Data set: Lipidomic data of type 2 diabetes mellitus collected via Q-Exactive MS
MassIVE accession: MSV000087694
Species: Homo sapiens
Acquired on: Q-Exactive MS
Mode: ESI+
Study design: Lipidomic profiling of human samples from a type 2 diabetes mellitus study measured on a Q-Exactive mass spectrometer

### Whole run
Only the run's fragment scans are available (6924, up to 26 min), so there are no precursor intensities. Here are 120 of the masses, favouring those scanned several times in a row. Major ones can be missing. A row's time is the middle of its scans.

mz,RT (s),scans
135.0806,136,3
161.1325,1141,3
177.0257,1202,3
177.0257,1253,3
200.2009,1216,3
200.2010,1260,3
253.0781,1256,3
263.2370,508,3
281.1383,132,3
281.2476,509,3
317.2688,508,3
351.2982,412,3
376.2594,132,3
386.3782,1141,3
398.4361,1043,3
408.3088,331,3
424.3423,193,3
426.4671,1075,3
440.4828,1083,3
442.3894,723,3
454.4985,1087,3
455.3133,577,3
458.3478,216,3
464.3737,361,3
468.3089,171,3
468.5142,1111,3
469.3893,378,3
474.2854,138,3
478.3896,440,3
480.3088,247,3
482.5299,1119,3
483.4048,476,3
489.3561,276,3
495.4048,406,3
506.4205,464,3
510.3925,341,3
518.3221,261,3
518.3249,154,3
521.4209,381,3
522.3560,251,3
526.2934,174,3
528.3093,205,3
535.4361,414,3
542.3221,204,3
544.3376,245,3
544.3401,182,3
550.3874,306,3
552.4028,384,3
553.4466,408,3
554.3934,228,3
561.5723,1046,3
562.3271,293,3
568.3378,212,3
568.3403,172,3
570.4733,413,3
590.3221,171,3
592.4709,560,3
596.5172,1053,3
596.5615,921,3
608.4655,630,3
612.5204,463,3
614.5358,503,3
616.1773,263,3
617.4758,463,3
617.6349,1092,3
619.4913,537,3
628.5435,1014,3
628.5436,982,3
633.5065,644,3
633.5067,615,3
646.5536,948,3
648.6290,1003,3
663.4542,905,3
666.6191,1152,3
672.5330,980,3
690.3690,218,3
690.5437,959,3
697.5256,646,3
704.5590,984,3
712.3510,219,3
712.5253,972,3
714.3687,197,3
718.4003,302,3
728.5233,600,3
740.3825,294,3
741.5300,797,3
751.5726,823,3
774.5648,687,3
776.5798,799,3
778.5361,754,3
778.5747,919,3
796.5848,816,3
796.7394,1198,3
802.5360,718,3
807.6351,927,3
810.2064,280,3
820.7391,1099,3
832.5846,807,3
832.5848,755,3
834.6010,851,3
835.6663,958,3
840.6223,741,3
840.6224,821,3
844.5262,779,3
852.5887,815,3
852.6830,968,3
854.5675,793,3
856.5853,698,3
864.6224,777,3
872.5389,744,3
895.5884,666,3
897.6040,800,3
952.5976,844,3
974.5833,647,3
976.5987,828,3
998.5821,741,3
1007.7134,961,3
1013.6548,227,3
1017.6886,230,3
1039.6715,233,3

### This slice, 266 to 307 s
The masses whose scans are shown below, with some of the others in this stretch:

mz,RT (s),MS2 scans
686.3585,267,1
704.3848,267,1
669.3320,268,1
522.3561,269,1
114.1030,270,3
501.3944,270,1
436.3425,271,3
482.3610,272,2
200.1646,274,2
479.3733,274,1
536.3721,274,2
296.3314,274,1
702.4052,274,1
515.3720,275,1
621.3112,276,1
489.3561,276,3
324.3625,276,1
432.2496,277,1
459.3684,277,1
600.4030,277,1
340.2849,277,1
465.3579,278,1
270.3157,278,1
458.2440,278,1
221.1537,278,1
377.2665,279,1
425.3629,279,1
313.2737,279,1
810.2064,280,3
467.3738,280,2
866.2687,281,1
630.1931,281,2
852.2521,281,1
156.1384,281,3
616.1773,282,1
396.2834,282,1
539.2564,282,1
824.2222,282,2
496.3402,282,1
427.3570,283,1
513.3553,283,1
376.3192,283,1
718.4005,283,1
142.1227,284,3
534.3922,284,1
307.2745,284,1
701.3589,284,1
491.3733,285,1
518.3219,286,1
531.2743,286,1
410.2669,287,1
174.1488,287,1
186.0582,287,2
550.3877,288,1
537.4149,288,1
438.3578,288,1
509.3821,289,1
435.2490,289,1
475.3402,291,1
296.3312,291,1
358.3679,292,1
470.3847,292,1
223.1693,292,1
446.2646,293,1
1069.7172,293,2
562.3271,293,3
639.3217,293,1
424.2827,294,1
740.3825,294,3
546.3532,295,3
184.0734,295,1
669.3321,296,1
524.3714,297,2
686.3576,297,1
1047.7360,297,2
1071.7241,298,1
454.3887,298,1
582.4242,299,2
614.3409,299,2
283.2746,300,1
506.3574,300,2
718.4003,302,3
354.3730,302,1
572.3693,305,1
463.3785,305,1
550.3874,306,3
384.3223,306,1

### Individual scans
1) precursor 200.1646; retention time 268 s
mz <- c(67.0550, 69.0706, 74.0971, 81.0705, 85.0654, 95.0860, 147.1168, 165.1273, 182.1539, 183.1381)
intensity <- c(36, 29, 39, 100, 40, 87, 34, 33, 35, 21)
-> Composition C11H22NO2+; not identified further. Estimated probability 0.99.
Annotated peaks:
  67.0550 C5H7+
  69.0706 C5H9+
  74.0971 C4H12N+
  81.0705 C6H9+
  85.0654 C5H9O+
  95.0860 C7H11+
  147.1168 C11H15+ (2 H2O + NH3 lost)
  165.1273 C11H17O+ (H2O + NH3 lost)
  182.1539 C11H20NO+ (H2O lost)
  183.1381 C11H19O2+ (NH3 lost)

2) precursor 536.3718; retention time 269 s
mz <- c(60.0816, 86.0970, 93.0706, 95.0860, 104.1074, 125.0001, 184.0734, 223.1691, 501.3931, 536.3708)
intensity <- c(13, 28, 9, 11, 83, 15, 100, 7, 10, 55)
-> lysophosphatidylcholine; LPC 19:1; C27H54NO7P; [M+H]+.
Annotated peaks:
  60.0816 C3H10N+
  86.0970 C5H12N+
  93.0706 C7H9+
  95.0860 C7H11+
  104.1074 C5H14NO+
  125.0001 C2H6O4P+
  184.0734 C5H15NO4P+
  536.3708 C27H55NO7P+ precursor

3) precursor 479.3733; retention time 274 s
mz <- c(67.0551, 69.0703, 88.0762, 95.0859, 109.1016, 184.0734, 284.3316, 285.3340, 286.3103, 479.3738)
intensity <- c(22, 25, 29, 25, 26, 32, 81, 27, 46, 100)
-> By mass alone: 109.1016 C8H13+, 95.0859 C7H11+, 88.0762 C4H10NO+, 69.0703 C5H9+.

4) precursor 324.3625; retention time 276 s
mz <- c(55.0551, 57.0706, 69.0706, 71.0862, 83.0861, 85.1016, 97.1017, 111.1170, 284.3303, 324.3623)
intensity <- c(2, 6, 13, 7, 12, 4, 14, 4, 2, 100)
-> Composition C22H46N+; not identified further. Estimated probability 1.00.
Annotated peaks:
  55.0551 C4H7+
  57.0706 C4H9+
  69.0706 C5H9+
  71.0862 C5H11+
  83.0861 C6H11+
  85.1016 C6H13+
  97.1017 C7H13+
  111.1170 C8H15+
  324.3623 C22H46N+ precursor

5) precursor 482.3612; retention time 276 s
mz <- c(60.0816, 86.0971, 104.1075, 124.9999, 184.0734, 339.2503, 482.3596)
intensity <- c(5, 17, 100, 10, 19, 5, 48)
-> [M+H]+ of LPC O-16:0, C24H52NO6P; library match, given at the level the spectrum supports. Branching and the place of the chain on the backbone are not determined.
Annotated peaks:
  60.0816 C3H10N+
  86.0971 C5H12N+
  104.1075 C5H14NO+
  124.9999 C2H6O4P+
  184.0734 C5H15NO4P+
  482.3596 C24H53NO6P+ precursor

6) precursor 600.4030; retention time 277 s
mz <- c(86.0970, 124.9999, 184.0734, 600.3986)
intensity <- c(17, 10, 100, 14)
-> lysophosphatidylcholine; LPC 24:4; C32H58NO7P; [M+H]+.
Annotated peaks:
  86.0970 C5H12N+
  124.9999 C2H6O4P+
  184.0734 C5H15NO4P+
  600.3986 C32H59NO7P+ precursor

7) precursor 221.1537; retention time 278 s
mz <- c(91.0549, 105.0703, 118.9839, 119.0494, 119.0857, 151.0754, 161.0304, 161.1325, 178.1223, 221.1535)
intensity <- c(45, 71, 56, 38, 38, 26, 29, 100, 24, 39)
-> Composition C14H21O2+; not identified further. Estimated probability 0.99.
Annotated peaks:
  91.0549 C7H7+
  105.0703 C8H9+
  119.0494 C8H7O+
  119.0857 C9H11+
  151.0754 C9H11O2+ (C5H10 lost)
  161.1325 C12H17+ (C2H4O2 lost)
  221.1535 C14H21O2+ precursor

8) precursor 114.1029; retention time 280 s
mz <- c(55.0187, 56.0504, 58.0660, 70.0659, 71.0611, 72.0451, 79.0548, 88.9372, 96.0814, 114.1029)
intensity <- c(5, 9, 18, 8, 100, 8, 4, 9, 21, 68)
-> Ion C5H12N3+, likely [M+H]+ of C5H11N3; structure open. Estimated probability 0.73.
Annotated peaks:
  56.0504 C3H6N+ (C2H6N2 lost)
  58.0660 C3H8N+ (C2H4N2 lost)
  70.0659 C4H8N+ (CH4N2 lost)
  71.0611 C3H7N2+ (C2H5N lost)
  114.1029 C5H12N3+ precursor

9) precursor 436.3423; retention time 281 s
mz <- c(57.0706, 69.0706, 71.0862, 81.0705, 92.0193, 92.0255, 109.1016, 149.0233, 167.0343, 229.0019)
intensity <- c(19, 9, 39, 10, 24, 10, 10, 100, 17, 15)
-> Composition C26H46NO4+; not identified further. A better scan would help confirm this. Estimated probability 0.97.
Annotated peaks:
  57.0706 C4H9+
  69.0706 C5H9+
  71.0862 C5H11+
  81.0705 C6H9+
  109.1016 C8H13+
  149.0233 C8H5O3+
  167.0343 C8H7O4+

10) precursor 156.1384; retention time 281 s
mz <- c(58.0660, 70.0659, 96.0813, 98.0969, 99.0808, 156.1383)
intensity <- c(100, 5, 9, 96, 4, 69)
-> Tentatively Triacetonamine, CC1(C)CC(=O)CC(C)(C)N1 (C9H17NO, [M+H]+). Estimated probability 0.66.
Annotated peaks:
  58.0660 C3H8N+ (C6H10O lost)
  70.0659 C4H8N+ (C5H10O lost)
  96.0813 C6H10N+ (C3H8O lost)
  98.0969 C6H12N+ (C3H6O lost)
  99.0808 C6H11O+ (C3H7N lost)
  156.1383 C9H18NO+ precursor
Chance of each structure for C9H17NO [M+H]+:
  Triacetonamine, CC1(C)CC(=O)CC(C)(C)N1, p=0.66
  other, p=0.34

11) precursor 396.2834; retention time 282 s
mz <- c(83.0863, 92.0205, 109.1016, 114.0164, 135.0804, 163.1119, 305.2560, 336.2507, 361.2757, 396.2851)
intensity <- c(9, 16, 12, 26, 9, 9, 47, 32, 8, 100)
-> By mass alone: 109.1016 C8H13+, 83.0863 C6H11+.

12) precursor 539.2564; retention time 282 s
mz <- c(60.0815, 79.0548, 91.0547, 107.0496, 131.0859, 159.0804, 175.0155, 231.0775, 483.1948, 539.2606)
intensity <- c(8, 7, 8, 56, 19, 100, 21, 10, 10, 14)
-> By mass alone: 131.0859 C10H11+, 107.0496 C7H7O+, 91.0547 C7H7+, 79.0548 C6H7+.

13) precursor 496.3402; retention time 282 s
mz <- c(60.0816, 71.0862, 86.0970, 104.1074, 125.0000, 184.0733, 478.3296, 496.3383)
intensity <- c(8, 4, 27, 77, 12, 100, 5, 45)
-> lysophosphatidylcholine; LPC 16:0; C24H50NO7P; [M+H]+. The spectrum gives chain length, not branching or attachment site.
Annotated peaks:
  60.0816 C3H10N+
  71.0862 C5H11+
  86.0970 C5H12N+
  104.1074 C5H14NO+
  125.0000 C2H6O4P+
  184.0733 C5H15NO4P+
  496.3383 C24H51NO7P+ precursor

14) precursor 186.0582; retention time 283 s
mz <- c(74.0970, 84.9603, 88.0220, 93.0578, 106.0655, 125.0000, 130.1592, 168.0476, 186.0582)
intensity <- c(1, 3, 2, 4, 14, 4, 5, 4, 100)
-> Tentative composition C8H12NO2S+. Estimated probability 0.62.
Annotated peaks:
  88.0220 C3H6NS+ (C5H6O2 lost)
  93.0578 C6H7N+•
  106.0655 C7H8N+ (CH4O2S lost)
  168.0476 C8H10NOS+ (H2O lost)
  186.0582 C8H12NO2S+ precursor

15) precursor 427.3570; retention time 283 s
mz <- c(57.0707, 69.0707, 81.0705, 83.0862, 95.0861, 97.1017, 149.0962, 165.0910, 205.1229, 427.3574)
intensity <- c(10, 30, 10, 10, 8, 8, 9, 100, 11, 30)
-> [M+H]+ of C29H46O2; a weak lead is CC(C)=CCCC(C)=CCCC(C)CCCC1(C)CCc2c(C)c(O)c(C)c(C)c2O1 or something close to it. Estimated probability 0.51.
Annotated peaks:
  57.0707 C4H9+
  69.0707 C5H9+
  81.0705 C6H9+
  83.0862 C6H11+
  95.0861 C7H11+
  97.1017 C7H13+
  149.0962 C10H13O+
  165.0910 C10H13O2+
  205.1229 C13H17O2+
  427.3574 C29H47O2+ precursor
Chance of each structure for C29H46O2 [M+H]+:
  CC(C)=CCCC(C)=CCCC(C)CCCC1(C)CCc2c(C)c(O)c(C)c(C)c2O1, p=0.42
  other, p=0.58

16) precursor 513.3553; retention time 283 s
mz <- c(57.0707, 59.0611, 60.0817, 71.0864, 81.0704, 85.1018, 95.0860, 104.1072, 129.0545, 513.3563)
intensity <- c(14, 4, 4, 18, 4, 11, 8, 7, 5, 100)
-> By mass alone: 104.1072 C5H14NO+, 95.0860 C7H11+, 85.1018 C6H13+, 81.0704 C6H9+.

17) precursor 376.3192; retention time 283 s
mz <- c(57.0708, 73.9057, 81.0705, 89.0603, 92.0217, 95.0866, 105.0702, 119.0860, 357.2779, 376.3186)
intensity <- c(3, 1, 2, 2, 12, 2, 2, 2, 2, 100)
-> Composition C22H43NNaO2+; not identified further. This ion alone may not settle the call.

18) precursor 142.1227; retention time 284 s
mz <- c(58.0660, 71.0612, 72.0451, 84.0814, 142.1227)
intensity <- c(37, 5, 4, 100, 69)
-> Ion C8H16NO+, likely [M+H]+ of C8H15NO; structure open. Estimated probability 0.72.
Annotated peaks:
  58.0660 C3H8N+ (C5H8O lost)
  72.0451 C3H6NO+ (C5H10 lost)
  84.0814 C5H10N+ (C3H6O lost)
  142.1227 C8H16NO+ precursor

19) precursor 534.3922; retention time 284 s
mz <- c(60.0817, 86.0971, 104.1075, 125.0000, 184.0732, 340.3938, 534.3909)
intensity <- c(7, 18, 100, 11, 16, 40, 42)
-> Likely the lipid LPC O-20:2 (C28H56NO6P, [M+H]+). Estimated probability 0.87.
Annotated peaks:
  60.0817 C3H10N+
  86.0971 C5H12N+
  104.1075 C5H14NO+
  125.0000 C2H6O4P+
  184.0732 C5H15NO4P+
  534.3909 C28H57NO6P+ precursor

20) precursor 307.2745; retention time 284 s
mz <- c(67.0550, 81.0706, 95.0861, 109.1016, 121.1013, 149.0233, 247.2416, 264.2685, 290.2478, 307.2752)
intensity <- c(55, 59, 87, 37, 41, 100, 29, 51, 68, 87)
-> Composition C19H35N2O+; not identified further. Estimated probability 0.98.
Annotated peaks:
  67.0550 C5H7+
  81.0706 C6H9+
  95.0861 C7H11+
  109.1016 C8H13+
  121.1013 C9H13+
  307.2752 C19H35N2O+ precursor

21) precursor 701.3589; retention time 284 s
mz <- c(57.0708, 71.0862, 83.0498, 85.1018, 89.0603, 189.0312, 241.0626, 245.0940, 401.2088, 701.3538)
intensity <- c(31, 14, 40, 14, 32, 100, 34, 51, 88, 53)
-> By mass alone: 89.0603 C4H9O2+, 85.1018 C6H13+, 83.0498 C5H7O+, 71.0862 C5H11+.

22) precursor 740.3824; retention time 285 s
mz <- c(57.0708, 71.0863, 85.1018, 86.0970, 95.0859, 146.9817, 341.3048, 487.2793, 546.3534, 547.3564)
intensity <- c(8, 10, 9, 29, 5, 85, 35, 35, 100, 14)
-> By mass alone: 95.0859 C7H11+, 86.0970 C5H12N+, 85.1018 C6H13+, 71.0863 C5H11+.

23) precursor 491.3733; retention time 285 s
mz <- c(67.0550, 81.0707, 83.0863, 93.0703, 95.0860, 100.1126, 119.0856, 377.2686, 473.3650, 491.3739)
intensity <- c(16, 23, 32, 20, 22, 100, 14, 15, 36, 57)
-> Precursor loses H2O to 473.3650. By mass alone: 119.0856 C9H11+, 100.1126 C6H14N+, 95.0860 C7H11+, 93.0703 C7H9+.

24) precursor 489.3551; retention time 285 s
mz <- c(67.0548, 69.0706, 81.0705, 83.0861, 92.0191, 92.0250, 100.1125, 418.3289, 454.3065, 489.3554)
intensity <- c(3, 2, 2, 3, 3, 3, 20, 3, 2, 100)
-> Tentative composition C28H50NaO5+. This ion alone may not settle the call.

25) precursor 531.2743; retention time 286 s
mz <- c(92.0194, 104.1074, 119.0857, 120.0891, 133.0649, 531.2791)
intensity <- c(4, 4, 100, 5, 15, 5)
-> Tentative formulas, best first: C25H43N2O8S+ 0.09. By mass alone: 133.0649 C9H9O+, 119.0857 C9H11+.

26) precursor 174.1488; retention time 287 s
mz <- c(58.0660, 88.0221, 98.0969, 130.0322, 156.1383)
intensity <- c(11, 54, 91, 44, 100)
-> Composition C9H20NO2+; not identified further. Estimated probability 1.00.
Annotated peaks:
  58.0660 C3H8N+
  98.0969 C6H12N+ (C3H8O2 lost)
  156.1383 C9H18NO+ (H2O lost)

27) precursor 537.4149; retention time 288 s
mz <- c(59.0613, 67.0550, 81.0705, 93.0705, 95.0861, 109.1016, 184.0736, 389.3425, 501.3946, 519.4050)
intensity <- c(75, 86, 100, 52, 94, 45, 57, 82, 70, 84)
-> Precursor loses H2O to 519.4050, 2 H2O to 501.3946. By mass alone: 109.1016 C8H13+, 95.0861 C7H11+, 93.0705 C7H9+, 81.0705 C6H9+.

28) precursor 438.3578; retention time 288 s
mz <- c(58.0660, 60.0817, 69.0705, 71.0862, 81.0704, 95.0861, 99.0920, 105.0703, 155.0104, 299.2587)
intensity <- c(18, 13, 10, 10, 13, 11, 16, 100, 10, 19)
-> Ion C26H48NO4+, likely [M+NH4]+ of C26H44O4; structure open. Estimated probability 0.98.
Annotated peaks:
  69.0705 C5H9+
  71.0862 C5H11+
  81.0704 C6H9+
  95.0861 C7H11+
  105.0703 C8H9+
  299.2587 C18H35O3+

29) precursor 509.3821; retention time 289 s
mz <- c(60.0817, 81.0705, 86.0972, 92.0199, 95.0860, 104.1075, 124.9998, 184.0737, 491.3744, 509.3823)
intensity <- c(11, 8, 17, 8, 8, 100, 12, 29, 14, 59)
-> Precursor loses H2O to 491.3744. By mass alone: 104.1075 C5H14NO+, 95.0860 C7H11+, 86.0972 C5H12N+, 81.0705 C6H9+.

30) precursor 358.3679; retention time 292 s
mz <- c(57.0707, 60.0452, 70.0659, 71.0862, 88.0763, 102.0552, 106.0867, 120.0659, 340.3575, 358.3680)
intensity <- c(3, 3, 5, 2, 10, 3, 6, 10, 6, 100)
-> Composition C22H48NO2+; not identified further. Estimated probability 1.00.
Annotated peaks:
  57.0707 C4H9+
  71.0862 C5H11+
  358.3680 C22H48NO2+ precursor

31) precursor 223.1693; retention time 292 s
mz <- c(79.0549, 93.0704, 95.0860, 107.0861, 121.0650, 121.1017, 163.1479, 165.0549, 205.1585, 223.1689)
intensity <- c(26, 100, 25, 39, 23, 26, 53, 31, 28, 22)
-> Composition C14H23O2+; not identified further. Estimated probability 1.00.
Annotated peaks:
  79.0549 C6H7+
  93.0704 C7H9+
  95.0860 C7H11+
  107.0861 C8H11+
  121.0650 C8H9O+
  121.1017 C9H13+
  163.1479 C12H19+ (C2H4O2 lost)
  223.1689 C14H23O2+ precursor

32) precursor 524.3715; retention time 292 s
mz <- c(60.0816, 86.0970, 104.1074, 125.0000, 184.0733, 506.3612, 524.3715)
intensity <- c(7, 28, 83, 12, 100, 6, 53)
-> LPC 18:0, C26H54NO7P, [M+H]+; lysophosphatidylcholine by its class-specific fragments.
Annotated peaks:
  60.0816 C3H10N+
  86.0970 C5H12N+
  104.1074 C5H14NO+
  125.0000 C2H6O4P+
  184.0733 C5H15NO4P+
  506.3612 C26H53NO6P+ (H2O lost)
  524.3715 C26H55NO7P+ precursor

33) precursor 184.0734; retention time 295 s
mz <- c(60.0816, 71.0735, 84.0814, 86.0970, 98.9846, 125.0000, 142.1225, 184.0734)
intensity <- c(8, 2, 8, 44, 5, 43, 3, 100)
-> Composition C5H15NO4P+; not identified further. Possibly formed in the source. Estimated probability 1.00.
Annotated peaks:
  60.0816 C3H10N+
  84.0814 C5H10N+
  86.0970 C5H12N+ (H3PO4 lost)
  98.9846 H4O4P+ (C5H11N lost)
  125.0000 C2H6O4P+ (C3H9N lost)
  184.0734 C5H15NO4P+ precursor

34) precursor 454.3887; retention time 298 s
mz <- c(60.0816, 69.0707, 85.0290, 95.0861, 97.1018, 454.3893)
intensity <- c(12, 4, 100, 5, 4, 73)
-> Composition C27H52NO4+; not identified further. Estimated probability 1.00. Class: Fatty Acyls.
Annotated peaks:
  60.0816 C3H10N+
  69.0707 C5H9+
  85.0290 C4H5O2+
  95.0861 C7H11+
  97.1018 C7H13+
  454.3893 C27H52NO4+ precursor

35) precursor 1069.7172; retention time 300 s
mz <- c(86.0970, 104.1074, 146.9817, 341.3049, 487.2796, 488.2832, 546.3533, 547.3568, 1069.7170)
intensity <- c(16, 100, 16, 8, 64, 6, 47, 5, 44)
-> Composition C52H108N2NaO14P2+; not identified further. Estimated probability 0.99.
Annotated peaks:
  86.0970 C5H12N+
  104.1074 C5H14NO+
  146.9817 C2H5NaO4P+
  1069.7170 C52H108N2NaO14P2+ precursor

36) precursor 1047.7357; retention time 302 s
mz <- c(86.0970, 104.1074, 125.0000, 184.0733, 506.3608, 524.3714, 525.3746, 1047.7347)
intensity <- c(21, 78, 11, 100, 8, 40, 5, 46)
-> Composition C52H109N2O14P2+; not identified further. Estimated probability 0.99.
Annotated peaks:
  86.0970 C5H12N+
  104.1074 C5H14NO+
  125.0000 C2H6O4P+
  184.0733 C5H15NO4P+
  1047.7347 C52H109N2O14P2+ precursor

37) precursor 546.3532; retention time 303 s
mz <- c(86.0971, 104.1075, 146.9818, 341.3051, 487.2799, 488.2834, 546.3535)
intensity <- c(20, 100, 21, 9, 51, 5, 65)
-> Composition C26H54NNaO7P+; not identified further. Estimated probability 1.00. Class: Glycerophospholipids.
Annotated peaks:
  86.0971 C5H12N+
  104.1075 C5H14NO+
  146.9818 C2H5NaO4P+
  546.3535 C26H54NNaO7P+ precursor

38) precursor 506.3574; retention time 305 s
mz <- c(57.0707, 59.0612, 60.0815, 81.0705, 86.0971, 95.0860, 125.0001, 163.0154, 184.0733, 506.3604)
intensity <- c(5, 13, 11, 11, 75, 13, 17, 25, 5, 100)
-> By mass alone: 95.0860 C7H11+, 86.0971 C5H12N+, 81.0705 C6H9+, 60.0815 C3H10N+.

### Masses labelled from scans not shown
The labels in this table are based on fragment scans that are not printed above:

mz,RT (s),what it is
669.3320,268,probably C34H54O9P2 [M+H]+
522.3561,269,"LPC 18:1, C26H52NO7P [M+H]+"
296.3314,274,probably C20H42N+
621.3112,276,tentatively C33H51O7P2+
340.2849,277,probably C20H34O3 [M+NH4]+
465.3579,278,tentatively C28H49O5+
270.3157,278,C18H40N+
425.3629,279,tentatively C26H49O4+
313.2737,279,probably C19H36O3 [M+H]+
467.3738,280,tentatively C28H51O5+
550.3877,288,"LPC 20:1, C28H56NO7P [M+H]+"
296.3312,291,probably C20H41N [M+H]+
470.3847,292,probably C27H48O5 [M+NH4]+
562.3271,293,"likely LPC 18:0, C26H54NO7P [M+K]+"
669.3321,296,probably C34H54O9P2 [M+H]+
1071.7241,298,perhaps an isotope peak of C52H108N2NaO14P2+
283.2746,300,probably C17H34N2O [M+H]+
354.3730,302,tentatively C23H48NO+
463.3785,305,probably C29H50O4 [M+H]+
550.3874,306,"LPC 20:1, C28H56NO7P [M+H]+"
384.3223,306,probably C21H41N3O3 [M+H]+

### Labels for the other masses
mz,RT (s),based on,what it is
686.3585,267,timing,probably [M+NH4]+ of the molecule that gives 669.3320 (C34H54O9P2)
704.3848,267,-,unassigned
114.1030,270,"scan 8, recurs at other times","probably C5H11N3 [M+H]+ (perhaps background, or a peak's tail)"
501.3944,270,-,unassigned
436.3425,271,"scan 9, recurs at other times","probably C26H46NO4+ (perhaps background, or a peak's tail)"
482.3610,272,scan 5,"putatively LPC O-16:0, C24H52NO6P [M+H]+"
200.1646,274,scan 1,C11H22NO2+
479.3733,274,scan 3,unassigned
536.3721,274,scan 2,"LPC 19:1, C27H54NO7P [M+H]+"
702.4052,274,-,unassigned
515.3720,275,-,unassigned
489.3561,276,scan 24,tentatively C28H50NaO5+
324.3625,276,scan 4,C22H46N+
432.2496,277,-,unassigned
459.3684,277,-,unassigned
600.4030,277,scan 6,"LPC 24:4, C32H58NO7P [M+H]+"
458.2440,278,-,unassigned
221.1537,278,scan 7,C14H21O2+
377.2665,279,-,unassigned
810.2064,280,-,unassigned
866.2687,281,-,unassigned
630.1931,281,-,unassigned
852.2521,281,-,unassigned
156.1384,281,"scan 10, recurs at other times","tentatively Triacetonamine, C9H17NO [M+H]+, usually a lab contaminant (perhaps background, or a peak's tail)"
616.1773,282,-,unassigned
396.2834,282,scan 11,unassigned
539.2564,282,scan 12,unassigned
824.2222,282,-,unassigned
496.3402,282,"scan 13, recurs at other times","LPC 16:0, C24H50NO7P [M+H]+ (perhaps background, or a peak's tail)"
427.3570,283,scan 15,"tentatively CC(C)=CCCC(C)=CCCC(C)CCCC1(C)CCc2c(C)c(O)c(C)c(C)c2O1 or an isomer, C29H46O2 [M+H]+"
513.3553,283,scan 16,unassigned
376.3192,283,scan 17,probably C22H43NNaO2+
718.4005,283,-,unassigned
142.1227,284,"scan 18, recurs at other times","probably C8H15NO [M+H]+ (perhaps background, or a peak's tail)"
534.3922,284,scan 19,"likely LPC O-20:2, C28H56NO6P [M+H]+"
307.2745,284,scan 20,C19H35N2O+
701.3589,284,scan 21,unassigned
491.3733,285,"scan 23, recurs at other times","unassigned (perhaps background, or a peak's tail)"
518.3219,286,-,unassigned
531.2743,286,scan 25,unassigned
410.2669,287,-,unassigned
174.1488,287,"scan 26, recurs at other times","C9H20NO2+ (perhaps background, or a peak's tail)"
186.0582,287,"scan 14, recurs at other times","tentatively C8H12NO2S+ (perhaps background, or a peak's tail)"
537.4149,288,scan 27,unassigned
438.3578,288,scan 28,probably C26H44O4 [M+NH4]+
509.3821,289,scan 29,unassigned
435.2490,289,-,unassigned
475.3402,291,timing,probably [M+Na]+ of the molecule that gives 470.3847 (C27H48O5)
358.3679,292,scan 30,C22H48NO2+
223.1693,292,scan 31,C14H23O2+
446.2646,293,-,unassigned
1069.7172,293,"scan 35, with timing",probably [2M+Na]+ of the molecule that gives 562.3271 (likely LPC 18:0)
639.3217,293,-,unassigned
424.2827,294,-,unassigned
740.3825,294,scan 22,unassigned
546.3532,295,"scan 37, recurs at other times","C26H54NNaO7P+ (perhaps background, or a peak's tail)"
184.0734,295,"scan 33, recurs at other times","C5H15NO4P+ (perhaps background, or a peak's tail)"
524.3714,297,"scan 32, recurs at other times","LPC 18:0, C26H54NO7P [M+H]+ (perhaps background, or a peak's tail)"
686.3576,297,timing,probably [M+NH4]+ of the molecule that gives 669.3321 (C34H54O9P2)
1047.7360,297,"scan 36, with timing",probably [2M+H]+ of the molecule that gives 562.3271 (likely LPC 18:0)
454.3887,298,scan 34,C27H52NO4+
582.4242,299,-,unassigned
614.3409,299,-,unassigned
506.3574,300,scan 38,unassigned
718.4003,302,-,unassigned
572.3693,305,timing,probably [M+Na]+ of the molecule that gives 550.3874 (LPC 20:1)

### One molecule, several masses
- At 268 s, 2 masses probably come from one molecule, C34H54O9P2: 669.3320 [M+H]+ and 686.3585 [M+NH4]+.
- At 292 s, 2 masses probably come from one molecule, C27H48O5: 470.3847 [M+NH4]+ and 475.3402 [M+Na]+.
- At 293 s, 3 masses probably come from one molecule, likely LPC 18:0 (C26H54NO7P): 562.3271 [M+K]+, 1047.7360 [2M+H]+ and 1069.7172 [2M+Na]+.
- At 296 s, 2 masses probably come from one molecule, C34H54O9P2: 669.3321 [M+H]+ and 686.3576 [M+NH4]+.
- At 306 s, 2 masses probably come from one molecule, LPC 20:1 (C28H56NO7P): 550.3874 [M+H]+ and 572.3693 [M+Na]+.